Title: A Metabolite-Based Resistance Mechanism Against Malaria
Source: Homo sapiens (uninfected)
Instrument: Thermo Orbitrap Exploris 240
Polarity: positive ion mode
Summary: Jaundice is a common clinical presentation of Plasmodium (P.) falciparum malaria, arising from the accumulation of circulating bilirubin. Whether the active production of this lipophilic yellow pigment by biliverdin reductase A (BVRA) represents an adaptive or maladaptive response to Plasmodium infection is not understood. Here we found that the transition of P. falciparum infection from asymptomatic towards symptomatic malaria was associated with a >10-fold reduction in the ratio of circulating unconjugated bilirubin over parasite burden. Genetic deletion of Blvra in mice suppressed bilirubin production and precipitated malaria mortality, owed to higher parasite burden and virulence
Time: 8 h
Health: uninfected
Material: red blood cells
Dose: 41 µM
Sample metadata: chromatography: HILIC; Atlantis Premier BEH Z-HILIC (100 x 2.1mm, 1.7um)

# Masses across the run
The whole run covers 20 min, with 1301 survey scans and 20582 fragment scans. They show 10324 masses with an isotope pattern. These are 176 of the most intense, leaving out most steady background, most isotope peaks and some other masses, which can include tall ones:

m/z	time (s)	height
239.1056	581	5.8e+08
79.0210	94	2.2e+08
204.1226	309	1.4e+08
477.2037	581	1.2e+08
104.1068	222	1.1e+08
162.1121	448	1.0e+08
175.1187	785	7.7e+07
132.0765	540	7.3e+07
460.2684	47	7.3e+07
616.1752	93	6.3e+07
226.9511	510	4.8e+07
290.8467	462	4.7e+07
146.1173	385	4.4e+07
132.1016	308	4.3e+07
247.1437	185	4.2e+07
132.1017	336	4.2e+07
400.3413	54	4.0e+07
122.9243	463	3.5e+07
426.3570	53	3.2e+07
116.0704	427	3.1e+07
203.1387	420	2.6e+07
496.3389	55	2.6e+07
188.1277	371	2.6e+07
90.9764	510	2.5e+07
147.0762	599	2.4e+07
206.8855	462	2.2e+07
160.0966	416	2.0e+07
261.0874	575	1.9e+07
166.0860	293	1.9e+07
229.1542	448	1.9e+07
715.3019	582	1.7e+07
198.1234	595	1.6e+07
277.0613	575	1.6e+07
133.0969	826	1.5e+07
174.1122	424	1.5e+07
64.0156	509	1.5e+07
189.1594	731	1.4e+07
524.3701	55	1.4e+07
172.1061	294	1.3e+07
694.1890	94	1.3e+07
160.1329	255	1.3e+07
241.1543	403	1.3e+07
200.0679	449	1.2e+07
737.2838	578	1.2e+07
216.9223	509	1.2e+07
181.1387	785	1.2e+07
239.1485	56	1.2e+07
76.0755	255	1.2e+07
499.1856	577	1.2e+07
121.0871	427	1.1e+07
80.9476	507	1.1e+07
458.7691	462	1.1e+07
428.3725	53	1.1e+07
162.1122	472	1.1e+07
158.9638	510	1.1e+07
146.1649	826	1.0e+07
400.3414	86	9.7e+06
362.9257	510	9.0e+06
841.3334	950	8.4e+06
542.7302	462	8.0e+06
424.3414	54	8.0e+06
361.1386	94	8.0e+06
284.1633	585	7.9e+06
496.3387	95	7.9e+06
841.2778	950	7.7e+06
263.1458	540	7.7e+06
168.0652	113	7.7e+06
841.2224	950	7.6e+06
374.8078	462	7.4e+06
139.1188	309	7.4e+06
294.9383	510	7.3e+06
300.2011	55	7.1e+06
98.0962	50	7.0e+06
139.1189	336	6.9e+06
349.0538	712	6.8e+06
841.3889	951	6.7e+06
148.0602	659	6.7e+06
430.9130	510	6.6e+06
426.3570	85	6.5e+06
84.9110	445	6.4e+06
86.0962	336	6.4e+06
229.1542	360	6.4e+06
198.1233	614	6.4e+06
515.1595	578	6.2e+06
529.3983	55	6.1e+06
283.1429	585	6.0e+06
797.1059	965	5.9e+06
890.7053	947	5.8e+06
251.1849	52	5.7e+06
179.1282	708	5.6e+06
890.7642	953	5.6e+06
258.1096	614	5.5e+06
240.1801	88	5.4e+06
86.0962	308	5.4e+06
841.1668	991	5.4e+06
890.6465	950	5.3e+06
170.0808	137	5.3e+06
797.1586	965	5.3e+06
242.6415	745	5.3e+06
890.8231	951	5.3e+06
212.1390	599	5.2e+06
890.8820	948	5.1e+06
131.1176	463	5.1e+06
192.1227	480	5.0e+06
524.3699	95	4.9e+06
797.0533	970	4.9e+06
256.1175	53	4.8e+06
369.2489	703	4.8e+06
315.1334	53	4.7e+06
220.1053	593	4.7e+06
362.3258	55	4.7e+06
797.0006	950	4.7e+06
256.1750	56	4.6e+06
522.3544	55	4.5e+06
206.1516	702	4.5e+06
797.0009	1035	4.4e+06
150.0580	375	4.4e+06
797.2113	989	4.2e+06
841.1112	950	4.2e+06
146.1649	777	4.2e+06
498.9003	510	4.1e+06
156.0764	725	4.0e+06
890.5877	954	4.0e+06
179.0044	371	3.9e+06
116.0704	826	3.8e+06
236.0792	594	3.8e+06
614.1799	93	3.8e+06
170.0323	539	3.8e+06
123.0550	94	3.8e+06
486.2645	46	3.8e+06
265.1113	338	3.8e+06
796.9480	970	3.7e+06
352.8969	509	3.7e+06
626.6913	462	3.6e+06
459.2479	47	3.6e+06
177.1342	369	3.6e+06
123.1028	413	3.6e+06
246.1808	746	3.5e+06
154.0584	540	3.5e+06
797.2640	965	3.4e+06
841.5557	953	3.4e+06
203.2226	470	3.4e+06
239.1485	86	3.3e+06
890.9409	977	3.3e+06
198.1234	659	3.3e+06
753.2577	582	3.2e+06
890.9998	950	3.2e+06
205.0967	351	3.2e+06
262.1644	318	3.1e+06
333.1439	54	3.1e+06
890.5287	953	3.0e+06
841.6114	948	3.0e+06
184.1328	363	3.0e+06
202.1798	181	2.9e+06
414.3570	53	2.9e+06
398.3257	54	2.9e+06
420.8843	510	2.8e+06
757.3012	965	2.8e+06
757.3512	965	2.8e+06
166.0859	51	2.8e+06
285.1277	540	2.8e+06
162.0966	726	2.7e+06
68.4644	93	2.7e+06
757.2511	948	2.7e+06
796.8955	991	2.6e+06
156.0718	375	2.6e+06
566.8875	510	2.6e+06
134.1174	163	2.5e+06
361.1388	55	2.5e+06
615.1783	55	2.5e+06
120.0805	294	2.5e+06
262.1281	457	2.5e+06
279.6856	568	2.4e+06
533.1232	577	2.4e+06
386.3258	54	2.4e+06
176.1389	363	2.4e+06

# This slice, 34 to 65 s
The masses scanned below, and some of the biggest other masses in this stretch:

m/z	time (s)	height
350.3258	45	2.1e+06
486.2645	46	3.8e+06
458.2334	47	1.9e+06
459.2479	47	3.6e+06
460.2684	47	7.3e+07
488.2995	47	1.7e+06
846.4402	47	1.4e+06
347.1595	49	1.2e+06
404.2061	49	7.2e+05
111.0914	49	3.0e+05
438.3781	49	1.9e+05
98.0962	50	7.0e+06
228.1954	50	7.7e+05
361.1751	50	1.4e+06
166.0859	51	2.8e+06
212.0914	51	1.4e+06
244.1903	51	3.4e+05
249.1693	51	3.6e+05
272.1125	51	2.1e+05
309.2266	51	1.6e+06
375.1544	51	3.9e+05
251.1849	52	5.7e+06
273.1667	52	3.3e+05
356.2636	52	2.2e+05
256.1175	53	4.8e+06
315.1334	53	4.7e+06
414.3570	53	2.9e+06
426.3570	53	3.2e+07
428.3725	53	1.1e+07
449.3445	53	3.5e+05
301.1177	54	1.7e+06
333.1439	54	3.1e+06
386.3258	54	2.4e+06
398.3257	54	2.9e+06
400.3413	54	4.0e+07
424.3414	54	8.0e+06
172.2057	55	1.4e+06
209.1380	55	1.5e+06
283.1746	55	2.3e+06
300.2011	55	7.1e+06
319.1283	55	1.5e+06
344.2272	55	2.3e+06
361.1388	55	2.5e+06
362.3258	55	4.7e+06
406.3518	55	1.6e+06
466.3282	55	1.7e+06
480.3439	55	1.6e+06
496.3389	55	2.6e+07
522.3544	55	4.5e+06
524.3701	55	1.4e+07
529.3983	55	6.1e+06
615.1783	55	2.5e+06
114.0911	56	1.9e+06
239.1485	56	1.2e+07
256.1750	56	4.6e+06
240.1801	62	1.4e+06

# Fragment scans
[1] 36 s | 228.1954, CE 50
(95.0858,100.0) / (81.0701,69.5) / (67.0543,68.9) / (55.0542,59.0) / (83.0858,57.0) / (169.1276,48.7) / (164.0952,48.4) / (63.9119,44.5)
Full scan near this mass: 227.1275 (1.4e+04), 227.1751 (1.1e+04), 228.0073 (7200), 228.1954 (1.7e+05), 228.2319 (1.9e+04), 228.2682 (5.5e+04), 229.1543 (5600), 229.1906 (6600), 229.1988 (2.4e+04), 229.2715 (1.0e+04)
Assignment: Ion formula C13H26NO2+; adduct and structure open. Estimated probability 1.00.
Assigned peaks:
  55.0542 = C4H7+ (loss of C9H19NO2)
  67.0543 = C5H7+ (loss of C8H19NO2)
  81.0701 = C6H9+ (loss of C7H17NO2)
  83.0858 = C6H11+ (loss of C7H15NO2)
  95.0858 = C7H11+ (loss of C6H15NO2)

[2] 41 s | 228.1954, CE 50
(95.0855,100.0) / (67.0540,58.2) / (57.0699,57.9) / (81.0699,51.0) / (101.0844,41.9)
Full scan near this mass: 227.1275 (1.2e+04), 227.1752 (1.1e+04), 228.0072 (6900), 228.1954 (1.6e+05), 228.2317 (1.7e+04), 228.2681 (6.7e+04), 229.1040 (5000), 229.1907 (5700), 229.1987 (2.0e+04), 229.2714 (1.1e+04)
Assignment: Ion formula C13H26NO2+; adduct and structure open. Estimated probability 0.99.
Assigned peaks:
  57.0699 = C4H9+ (loss of C9H17NO2)
  67.0540 = C5H7+ (loss of C8H19NO2)
  81.0699 = C6H9+ (loss of C7H17NO2)
  95.0855 = C7H11+ (loss of C6H15NO2)

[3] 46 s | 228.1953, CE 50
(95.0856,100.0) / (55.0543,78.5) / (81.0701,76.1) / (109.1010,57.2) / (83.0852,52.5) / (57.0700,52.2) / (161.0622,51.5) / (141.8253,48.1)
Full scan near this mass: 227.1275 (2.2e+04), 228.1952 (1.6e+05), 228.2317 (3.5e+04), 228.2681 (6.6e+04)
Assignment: Ion formula C13H26NO2+; adduct and structure open. Estimated probability 1.00.
Assigned peaks:
  55.0543 = C4H7+ (loss of C9H19NO2)
  57.0700 = C4H9+ (loss of C9H17NO2)
  81.0701 = C6H9+ (loss of C7H17NO2)
  83.0852 = C6H11+ (loss of C7H15NO2)
  95.0856 = C7H11+ (loss of C6H15NO2)
  109.1010 = C8H13+ (loss of C5H13NO2)

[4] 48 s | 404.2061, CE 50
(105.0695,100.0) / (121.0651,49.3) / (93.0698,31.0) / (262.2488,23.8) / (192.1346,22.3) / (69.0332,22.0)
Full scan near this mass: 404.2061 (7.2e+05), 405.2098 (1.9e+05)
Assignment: Ion C22H30NO6+, likely [M+NH4]+ of C22H26O6; structure open. Estimated probability 0.93.
Assigned peaks:
  69.0332 = C4H5O+
  93.0698 = C7H9+
  105.0695 = C8H9+
  121.0651 = C8H9O+
Chance of each structure for C22H26O6 [M+NH4]+:
  0.47 Cc1ccc(C2OC3COC(c4ccc(C)cc4)OC3C(C(O)CO)O2)cc1
  0.09 Cc1ccc(C2OCC(C(O)C(O)C3COC(c4ccc(C)cc4)O3)O2)cc1
  0.04 Cc1ccccc1C1OC2COC(c3ccccc3C)OC2C(C(O)CO)O1
  0.03 Cc1ccc(C2OCC(C3OC(c4ccc(C)cc4)OC3C(O)CO)O2)cc1
  0.37 none of these

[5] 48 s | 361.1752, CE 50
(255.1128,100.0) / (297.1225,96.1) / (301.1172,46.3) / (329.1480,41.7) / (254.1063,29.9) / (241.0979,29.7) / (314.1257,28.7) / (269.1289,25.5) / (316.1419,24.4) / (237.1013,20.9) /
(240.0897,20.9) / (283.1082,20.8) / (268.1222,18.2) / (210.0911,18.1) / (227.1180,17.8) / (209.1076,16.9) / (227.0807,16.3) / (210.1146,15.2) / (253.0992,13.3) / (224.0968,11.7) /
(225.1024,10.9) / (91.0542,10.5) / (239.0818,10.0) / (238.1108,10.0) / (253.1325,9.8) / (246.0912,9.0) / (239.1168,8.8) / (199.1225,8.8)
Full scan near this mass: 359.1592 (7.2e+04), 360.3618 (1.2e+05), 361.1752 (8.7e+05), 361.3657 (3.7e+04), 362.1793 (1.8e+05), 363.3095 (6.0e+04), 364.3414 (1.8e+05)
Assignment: Ion C19H25N2O5+, likely [M+H]+ of C19H24N2O5; structure open. Estimated probability 0.89.
Assigned peaks:
  91.0542 = C7H7+
  199.1225 = C13H15N2+ (loss of C6H10O5)
  209.1076 = C14H13N2+ (loss of C5H12O5)
  210.0911 = C14H12NO+ (loss of C5H13NO4)
  210.1146 = C14H14N2+•
  225.1024 = C14H13N2O+ (loss of C5H12O4)
  227.0807 = C13H11N2O2+ (loss of C6H14O3)
  227.1180 = C14H15N2O+ (loss of C5H10O4)
  238.1108 = C15H14N2O+•
  239.1168 = C15H15N2O+ (loss of C4H10O4)
  240.0897 = C14H12N2O2+•
  246.0912 = C17H12NO+
  253.1325 = C16H17N2O+ (loss of C3H8O4)
  255.1128 = C15H15N2O2+ (loss of C4H10O3)
  269.1289 = C16H17N2O2+ (loss of C3H8O3)
  283.1082 = C16H15N2O3+
  297.1225 = C17H17N2O3+
  301.1172 = C16H17N2O4+ (loss of C3H8O)
  314.1257 = C17H18N2O4+•
  316.1419 = C17H20N2O4+•

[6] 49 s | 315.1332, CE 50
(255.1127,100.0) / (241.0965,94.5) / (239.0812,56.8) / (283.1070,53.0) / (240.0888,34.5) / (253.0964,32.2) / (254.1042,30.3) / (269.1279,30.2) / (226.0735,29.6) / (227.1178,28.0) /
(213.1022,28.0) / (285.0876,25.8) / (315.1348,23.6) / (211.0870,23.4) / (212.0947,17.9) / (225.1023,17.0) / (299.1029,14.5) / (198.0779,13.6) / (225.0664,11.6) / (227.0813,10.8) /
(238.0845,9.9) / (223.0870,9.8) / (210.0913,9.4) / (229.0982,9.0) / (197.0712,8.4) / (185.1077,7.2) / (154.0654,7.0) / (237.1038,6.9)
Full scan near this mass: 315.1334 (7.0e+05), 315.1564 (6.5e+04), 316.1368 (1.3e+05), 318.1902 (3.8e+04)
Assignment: Ion formula C17H19N2O4+; adduct and structure open. Estimated probability 1.00.
Assigned peaks:
  154.0654 = C11H8N+ (loss of C6H11NO4)
  185.1077 = C12H13N2+ (loss of C5H6O4)
  197.0712 = C12H9N2O+ (loss of C5H10O3)
  198.0779 = C12H10N2O+•
  210.0913 = C14H12NO+ (loss of C3H7NO3)
  211.0870 = C13H11N2O+ (loss of C4H8O3)
  212.0947 = C13H12N2O+•
  213.1022 = C13H13N2O+ (loss of C4H6O3)
  223.0870 = C14H11N2O+ (loss of C3H8O3)
  225.0664 = C13H9N2O2+ (loss of C4H10O2)
  225.1023 = C14H13N2O+ (loss of C3H6O3)
  226.0735 = C13H10N2O2+•
  227.0813 = C13H11N2O2+ (loss of C4H8O2)
  227.1178 = C14H15N2O+ (loss of C3H4O3)
  239.0812 = C14H11N2O2+ (loss of C3H8O2)
  240.0888 = C14H12N2O2+•
  241.0965 = C14H13N2O2+ (loss of C3H6O2)
  253.0964 = C15H13N2O2+ (loss of C2H6O2)
  254.1042 = C15H14N2O2+•
  255.1127 = C15H15N2O2+ (loss of C2H4O2)
  269.1279 = C16H17N2O2+ (loss of CH2O2)
  283.1070 = C16H15N2O3+ (loss of CH4O)
  285.0876 = C15H13N2O4+ (loss of C2H6)
  299.1029 = C16H15N2O4+ (loss of CH4)
  315.1348 = C17H19N2O4+ (precursor)

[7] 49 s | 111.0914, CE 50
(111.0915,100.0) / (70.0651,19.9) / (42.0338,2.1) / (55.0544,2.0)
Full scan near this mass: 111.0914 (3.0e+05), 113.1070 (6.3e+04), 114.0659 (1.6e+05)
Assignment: Ion formula C6H11N2+; adduct and structure open. Estimated probability 1.00.
Assigned peaks:
  42.0338 = C2H4N+ (loss of C4H7N)
  55.0544 = C4H7+ (loss of C2H4N2)
  70.0651 = C4H8N+ (loss of C2H3N)
  111.0915 = C6H11N2+ (precursor)

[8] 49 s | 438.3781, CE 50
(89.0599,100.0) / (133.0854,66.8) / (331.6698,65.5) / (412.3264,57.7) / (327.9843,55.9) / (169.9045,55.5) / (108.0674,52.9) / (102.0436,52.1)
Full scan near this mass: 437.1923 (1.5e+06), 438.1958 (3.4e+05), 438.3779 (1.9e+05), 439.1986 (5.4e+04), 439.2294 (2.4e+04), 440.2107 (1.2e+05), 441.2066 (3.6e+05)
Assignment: Ion formula C23H52NO6+; adduct and structure open. A better scan would help confirm this. The spectrum may be mixed.

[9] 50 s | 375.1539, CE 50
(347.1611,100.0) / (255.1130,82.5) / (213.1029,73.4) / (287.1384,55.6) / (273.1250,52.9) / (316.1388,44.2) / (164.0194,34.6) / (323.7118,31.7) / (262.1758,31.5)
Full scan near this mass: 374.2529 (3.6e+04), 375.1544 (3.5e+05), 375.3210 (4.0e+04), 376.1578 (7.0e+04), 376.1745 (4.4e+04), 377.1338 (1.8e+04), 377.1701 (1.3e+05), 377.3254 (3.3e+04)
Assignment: Best ion formula, uncertain: C19H23N2O6+.

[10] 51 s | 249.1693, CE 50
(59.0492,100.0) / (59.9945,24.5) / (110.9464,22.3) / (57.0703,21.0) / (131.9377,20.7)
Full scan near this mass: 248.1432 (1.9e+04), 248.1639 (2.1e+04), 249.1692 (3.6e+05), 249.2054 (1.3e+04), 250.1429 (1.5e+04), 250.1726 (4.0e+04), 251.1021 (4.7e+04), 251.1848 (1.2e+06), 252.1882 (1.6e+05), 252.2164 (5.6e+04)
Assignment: Ion C12H25O5+, likely [M+H]+ of C12H24O5; structure open. Estimated probability 0.72.
Assigned peaks:
  57.0703 = C4H9+ (loss of C8H16O5)
  59.0492 = C3H7O+ (loss of C9H18O4)
Chance of each structure:
  0.07 CCCCOCCOCCOC(C)(C)C(=O)O as [M+H]+ (in silico)
  0.04 2,5,8,11,14,17-Hexaoxaoctadecane, COCCOCCOCCOCCOCCOC as [M+H-H2O]+
  0.89 none of these

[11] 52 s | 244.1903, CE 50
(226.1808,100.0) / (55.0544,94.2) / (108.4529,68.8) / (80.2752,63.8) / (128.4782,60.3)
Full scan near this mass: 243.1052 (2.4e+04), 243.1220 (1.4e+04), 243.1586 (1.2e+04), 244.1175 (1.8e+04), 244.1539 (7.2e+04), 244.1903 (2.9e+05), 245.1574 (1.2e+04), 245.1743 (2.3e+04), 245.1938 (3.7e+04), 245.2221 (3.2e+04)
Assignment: Ion formula C13H26NO3+; adduct and structure open. Estimated probability 0.98.
Assigned peaks:
  55.0544 = C4H7+ (loss of C9H19NO3)
  226.1808 = C13H24NO2+ (loss of H2O)

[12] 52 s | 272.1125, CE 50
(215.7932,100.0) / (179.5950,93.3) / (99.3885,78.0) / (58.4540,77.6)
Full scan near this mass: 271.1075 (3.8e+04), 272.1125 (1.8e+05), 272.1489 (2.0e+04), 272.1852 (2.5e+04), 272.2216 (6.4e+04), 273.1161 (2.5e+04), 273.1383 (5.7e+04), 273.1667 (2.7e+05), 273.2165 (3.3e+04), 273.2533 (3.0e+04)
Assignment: Best ion formula, uncertain: C12H18NO6+. A better scan would help confirm this. Much of the strong signal is not assigned to this ion.

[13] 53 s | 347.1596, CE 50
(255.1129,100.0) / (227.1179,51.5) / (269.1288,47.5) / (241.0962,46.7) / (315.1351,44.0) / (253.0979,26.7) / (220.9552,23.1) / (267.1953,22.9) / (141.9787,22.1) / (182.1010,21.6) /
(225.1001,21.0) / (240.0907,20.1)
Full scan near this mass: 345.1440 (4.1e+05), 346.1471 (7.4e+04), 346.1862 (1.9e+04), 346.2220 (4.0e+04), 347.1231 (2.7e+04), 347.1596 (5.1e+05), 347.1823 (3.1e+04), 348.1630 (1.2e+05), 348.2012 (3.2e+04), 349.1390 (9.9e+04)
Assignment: Best ion formula, uncertain: C18H23N2O5+. This ion alone may not settle the call. Estimated probability 0.66.
Assigned peaks:
  225.1001 = C11H15NO4+•
  227.1179 = C14H15N2O+ (loss of C4H8O4)
  241.0962 = C14H13N2O2+ (loss of C4H10O3)
  253.0979 = C15H13N2O2+
  255.1129 = C15H15N2O2+ (loss of C3H8O3)
  269.1288 = C16H17N2O2+ (loss of C2H6O3)

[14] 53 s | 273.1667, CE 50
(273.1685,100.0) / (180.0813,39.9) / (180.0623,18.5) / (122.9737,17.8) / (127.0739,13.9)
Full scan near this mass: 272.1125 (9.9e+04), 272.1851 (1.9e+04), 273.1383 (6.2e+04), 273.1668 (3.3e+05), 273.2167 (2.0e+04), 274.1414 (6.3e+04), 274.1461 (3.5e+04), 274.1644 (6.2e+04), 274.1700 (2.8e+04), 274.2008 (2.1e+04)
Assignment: Ion formula C12H26NaO5+; adduct and structure open. This ion alone may not settle the call.

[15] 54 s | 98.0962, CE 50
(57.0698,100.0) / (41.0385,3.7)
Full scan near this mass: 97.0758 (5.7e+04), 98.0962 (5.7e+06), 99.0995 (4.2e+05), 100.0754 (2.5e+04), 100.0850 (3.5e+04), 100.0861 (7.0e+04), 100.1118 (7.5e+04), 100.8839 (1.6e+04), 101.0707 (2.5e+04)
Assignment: Ion formula C6H12N+; adduct and structure open. Estimated probability 0.99.
Assigned peaks:
  57.0698 = C4H9+ (loss of C2H3N)

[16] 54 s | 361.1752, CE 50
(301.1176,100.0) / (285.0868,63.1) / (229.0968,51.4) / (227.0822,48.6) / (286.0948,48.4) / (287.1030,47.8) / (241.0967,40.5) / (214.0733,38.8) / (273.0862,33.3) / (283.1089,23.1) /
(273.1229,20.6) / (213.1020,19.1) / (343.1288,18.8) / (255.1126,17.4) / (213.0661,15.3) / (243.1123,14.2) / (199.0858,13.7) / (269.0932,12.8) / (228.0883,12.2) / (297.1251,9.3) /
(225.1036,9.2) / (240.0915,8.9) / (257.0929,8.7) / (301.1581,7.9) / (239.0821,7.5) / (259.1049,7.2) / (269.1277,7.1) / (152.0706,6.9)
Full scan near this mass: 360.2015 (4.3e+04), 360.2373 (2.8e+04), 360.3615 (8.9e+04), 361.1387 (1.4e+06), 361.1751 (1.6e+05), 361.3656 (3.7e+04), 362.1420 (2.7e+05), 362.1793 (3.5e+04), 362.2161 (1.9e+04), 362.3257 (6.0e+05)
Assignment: Ion C19H25N2O5+, likely [M+H]+ of C19H24N2O5; structure open. A better scan would help confirm this. Estimated probability 0.80. The spectrum may be mixed.
Assigned peaks:
  152.0706 = C8H10NO2+
  199.0858 = C12H11N2O+ (loss of C7H14O4)
  213.0661 = C12H9N2O2+ (loss of C7H16O3)
  213.1020 = C13H13N2O+ (loss of C6H12O4)
  214.0733 = C12H10N2O2+•
  227.0822 = C13H11N2O2+ (loss of C6H14O3)
  229.0968 = C13H13N2O2+ (loss of C6H12O3)
  241.0967 = C14H13N2O2+ (loss of C5H12O3)
  243.1123 = C14H15N2O2+ (loss of C5H10O3)
  255.1126 = C15H15N2O2+ (loss of C4H10O3)
  269.1277 = C16H17N2O2+ (loss of C3H8O3)
  273.0862 = C14H13N2O4+ (loss of C5H12O)
  273.1229 = C15H17N2O3+ (loss of C4H8O2)
  286.0948 = C15H14N2O4+•
  287.1030 = C15H15N2O4+ (loss of C4H10O)
  301.1176 = C16H17N2O4+ (loss of C3H8O)

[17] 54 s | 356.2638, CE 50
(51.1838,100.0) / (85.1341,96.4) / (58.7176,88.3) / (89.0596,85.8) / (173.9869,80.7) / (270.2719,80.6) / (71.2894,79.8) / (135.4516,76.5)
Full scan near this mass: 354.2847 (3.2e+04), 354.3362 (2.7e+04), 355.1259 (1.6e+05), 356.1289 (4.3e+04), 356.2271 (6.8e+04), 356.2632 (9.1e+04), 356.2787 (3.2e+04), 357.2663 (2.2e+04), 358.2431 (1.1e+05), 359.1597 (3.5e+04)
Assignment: Best ion formula, uncertain: C16H38NO7+. A better scan would help confirm this. Much of the strong signal is not assigned to this ion. The spectrum may be mixed.

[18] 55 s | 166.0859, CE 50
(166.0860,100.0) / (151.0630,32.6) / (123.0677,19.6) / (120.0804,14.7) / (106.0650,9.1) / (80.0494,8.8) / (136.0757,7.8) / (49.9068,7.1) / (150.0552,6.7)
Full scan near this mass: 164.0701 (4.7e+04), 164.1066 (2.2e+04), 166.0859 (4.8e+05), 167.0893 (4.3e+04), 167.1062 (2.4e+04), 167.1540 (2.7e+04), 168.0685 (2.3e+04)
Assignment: Ion formula C9H12NO2+; adduct and structure open. Estimated probability 1.00.
Assigned peaks:
  80.0494 = C5H6N+ (loss of C4H6O2)
  106.0650 = C7H8N+ (loss of C2H4O2)
  120.0804 = C8H10N+ (loss of CH2O2)
  123.0677 = C7H9NO+•
  136.0757 = C8H10NO+ (loss of CH2O)
  150.0552 = C8H8NO2+ (loss of CH4)
  151.0630 = C8H9NO2+•
  166.0860 = C9H12NO2+ (precursor)

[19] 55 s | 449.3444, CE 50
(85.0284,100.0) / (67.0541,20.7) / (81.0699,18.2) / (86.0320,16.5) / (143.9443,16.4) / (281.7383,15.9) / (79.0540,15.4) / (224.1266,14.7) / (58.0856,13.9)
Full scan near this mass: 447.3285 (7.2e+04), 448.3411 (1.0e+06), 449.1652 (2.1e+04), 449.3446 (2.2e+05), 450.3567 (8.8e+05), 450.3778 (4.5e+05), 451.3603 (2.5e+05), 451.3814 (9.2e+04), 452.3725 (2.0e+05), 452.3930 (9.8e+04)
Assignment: Best ion formula, uncertain: C27H46NO4+. What was isolated is the M+1 isotope of that ion. Estimated probability 0.87.

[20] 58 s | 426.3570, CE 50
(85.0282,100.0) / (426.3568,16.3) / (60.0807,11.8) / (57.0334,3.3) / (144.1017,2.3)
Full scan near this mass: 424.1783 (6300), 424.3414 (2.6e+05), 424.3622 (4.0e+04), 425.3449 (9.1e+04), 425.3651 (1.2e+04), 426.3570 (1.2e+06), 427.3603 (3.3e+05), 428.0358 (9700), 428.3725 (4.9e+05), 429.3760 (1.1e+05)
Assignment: Ion formula C25H48NO4+; adduct and structure open. Estimated probability 1.00. Class: Fatty Acyls.
Assigned peaks:
  60.0807 = C3H10N+
  85.0282 = C4H5O2+
  426.3568 = C25H48NO4+ (precursor)

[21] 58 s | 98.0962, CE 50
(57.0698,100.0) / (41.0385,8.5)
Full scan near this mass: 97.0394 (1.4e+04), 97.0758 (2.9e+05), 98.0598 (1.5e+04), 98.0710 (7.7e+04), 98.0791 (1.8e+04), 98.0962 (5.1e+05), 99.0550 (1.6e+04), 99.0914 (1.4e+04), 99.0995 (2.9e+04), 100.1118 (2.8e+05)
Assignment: Ion formula C6H12N+; adduct and structure open. Estimated probability 0.99.
Assigned peaks:
  41.0385 = C3H5+ (loss of C3H7N)
  57.0698 = C4H9+ (loss of C2H3N)

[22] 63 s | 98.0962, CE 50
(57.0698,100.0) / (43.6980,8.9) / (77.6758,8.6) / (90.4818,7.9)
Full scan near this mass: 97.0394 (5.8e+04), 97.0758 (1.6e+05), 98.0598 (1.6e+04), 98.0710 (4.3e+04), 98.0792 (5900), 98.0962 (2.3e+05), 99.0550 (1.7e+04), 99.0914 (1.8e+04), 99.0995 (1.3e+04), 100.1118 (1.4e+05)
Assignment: Ion formula C6H12N+; adduct and structure open. A better scan would help confirm this. Estimated probability 0.97.
Assigned peaks:
  57.0698 = C4H9+ (loss of C2H3N)

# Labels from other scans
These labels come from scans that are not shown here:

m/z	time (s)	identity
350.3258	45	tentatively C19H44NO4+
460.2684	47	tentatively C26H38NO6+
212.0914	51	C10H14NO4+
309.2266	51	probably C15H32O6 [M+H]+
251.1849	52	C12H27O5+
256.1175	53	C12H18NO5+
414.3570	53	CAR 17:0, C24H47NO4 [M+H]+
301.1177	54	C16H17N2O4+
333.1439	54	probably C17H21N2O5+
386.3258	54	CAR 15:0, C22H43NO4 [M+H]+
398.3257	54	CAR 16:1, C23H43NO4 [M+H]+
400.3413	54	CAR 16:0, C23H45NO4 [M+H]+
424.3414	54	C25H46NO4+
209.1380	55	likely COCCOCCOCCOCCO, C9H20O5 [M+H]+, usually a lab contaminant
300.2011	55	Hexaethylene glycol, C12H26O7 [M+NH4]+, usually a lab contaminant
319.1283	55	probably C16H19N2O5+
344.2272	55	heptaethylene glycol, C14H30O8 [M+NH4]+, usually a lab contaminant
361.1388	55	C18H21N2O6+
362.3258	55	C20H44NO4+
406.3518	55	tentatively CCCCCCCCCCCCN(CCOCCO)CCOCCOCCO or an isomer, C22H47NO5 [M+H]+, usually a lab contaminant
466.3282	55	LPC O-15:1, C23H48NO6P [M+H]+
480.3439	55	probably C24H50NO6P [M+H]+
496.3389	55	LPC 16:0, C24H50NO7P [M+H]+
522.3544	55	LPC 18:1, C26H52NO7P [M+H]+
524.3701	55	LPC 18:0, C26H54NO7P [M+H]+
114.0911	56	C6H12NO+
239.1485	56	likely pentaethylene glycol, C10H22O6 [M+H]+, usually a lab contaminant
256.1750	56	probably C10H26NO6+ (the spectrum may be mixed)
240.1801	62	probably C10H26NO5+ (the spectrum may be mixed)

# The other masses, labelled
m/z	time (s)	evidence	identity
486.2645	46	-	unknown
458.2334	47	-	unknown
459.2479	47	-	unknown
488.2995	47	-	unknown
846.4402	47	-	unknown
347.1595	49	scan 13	tentatively C18H23N2O5+
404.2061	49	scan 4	probably C22H26O6 [M+NH4]+
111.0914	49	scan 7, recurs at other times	C6H11N2+ (perhaps background, or a peak's tail)
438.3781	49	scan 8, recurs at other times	probably C23H52NO6+ (the spectrum may be mixed) (perhaps background, or a peak's tail)
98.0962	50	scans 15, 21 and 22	C6H12N+
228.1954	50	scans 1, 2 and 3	C13H26NO2+
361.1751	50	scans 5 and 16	probably C19H24N2O5 [M+H]+
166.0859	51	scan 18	C9H12NO2+
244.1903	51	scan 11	C13H26NO3+
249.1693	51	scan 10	probably C12H24O5 [M+H]+
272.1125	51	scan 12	tentatively C12H18NO6+ (the spectrum may be mixed)
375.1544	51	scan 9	tentatively C19H23N2O6+
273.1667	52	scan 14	probably C12H26NaO5+
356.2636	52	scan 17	tentatively C16H38NO7+ (the spectrum may be mixed)
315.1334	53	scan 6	C17H19N2O4+
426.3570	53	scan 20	C25H48NO4+
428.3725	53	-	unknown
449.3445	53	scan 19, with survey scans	probably an isotope peak of 448.3412
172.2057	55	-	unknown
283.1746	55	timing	probably [M+H]+ of the molecule that gives 300.2011 (Hexaethylene glycol), usually a lab contaminant
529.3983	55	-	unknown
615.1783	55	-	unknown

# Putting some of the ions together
- At 55 s, 2 masses probably come from one molecule, Hexaethylene glycol (C12H26O7), usually a lab contaminant: 300.2011 [M+NH4]+ and 283.1746 [M+H]+.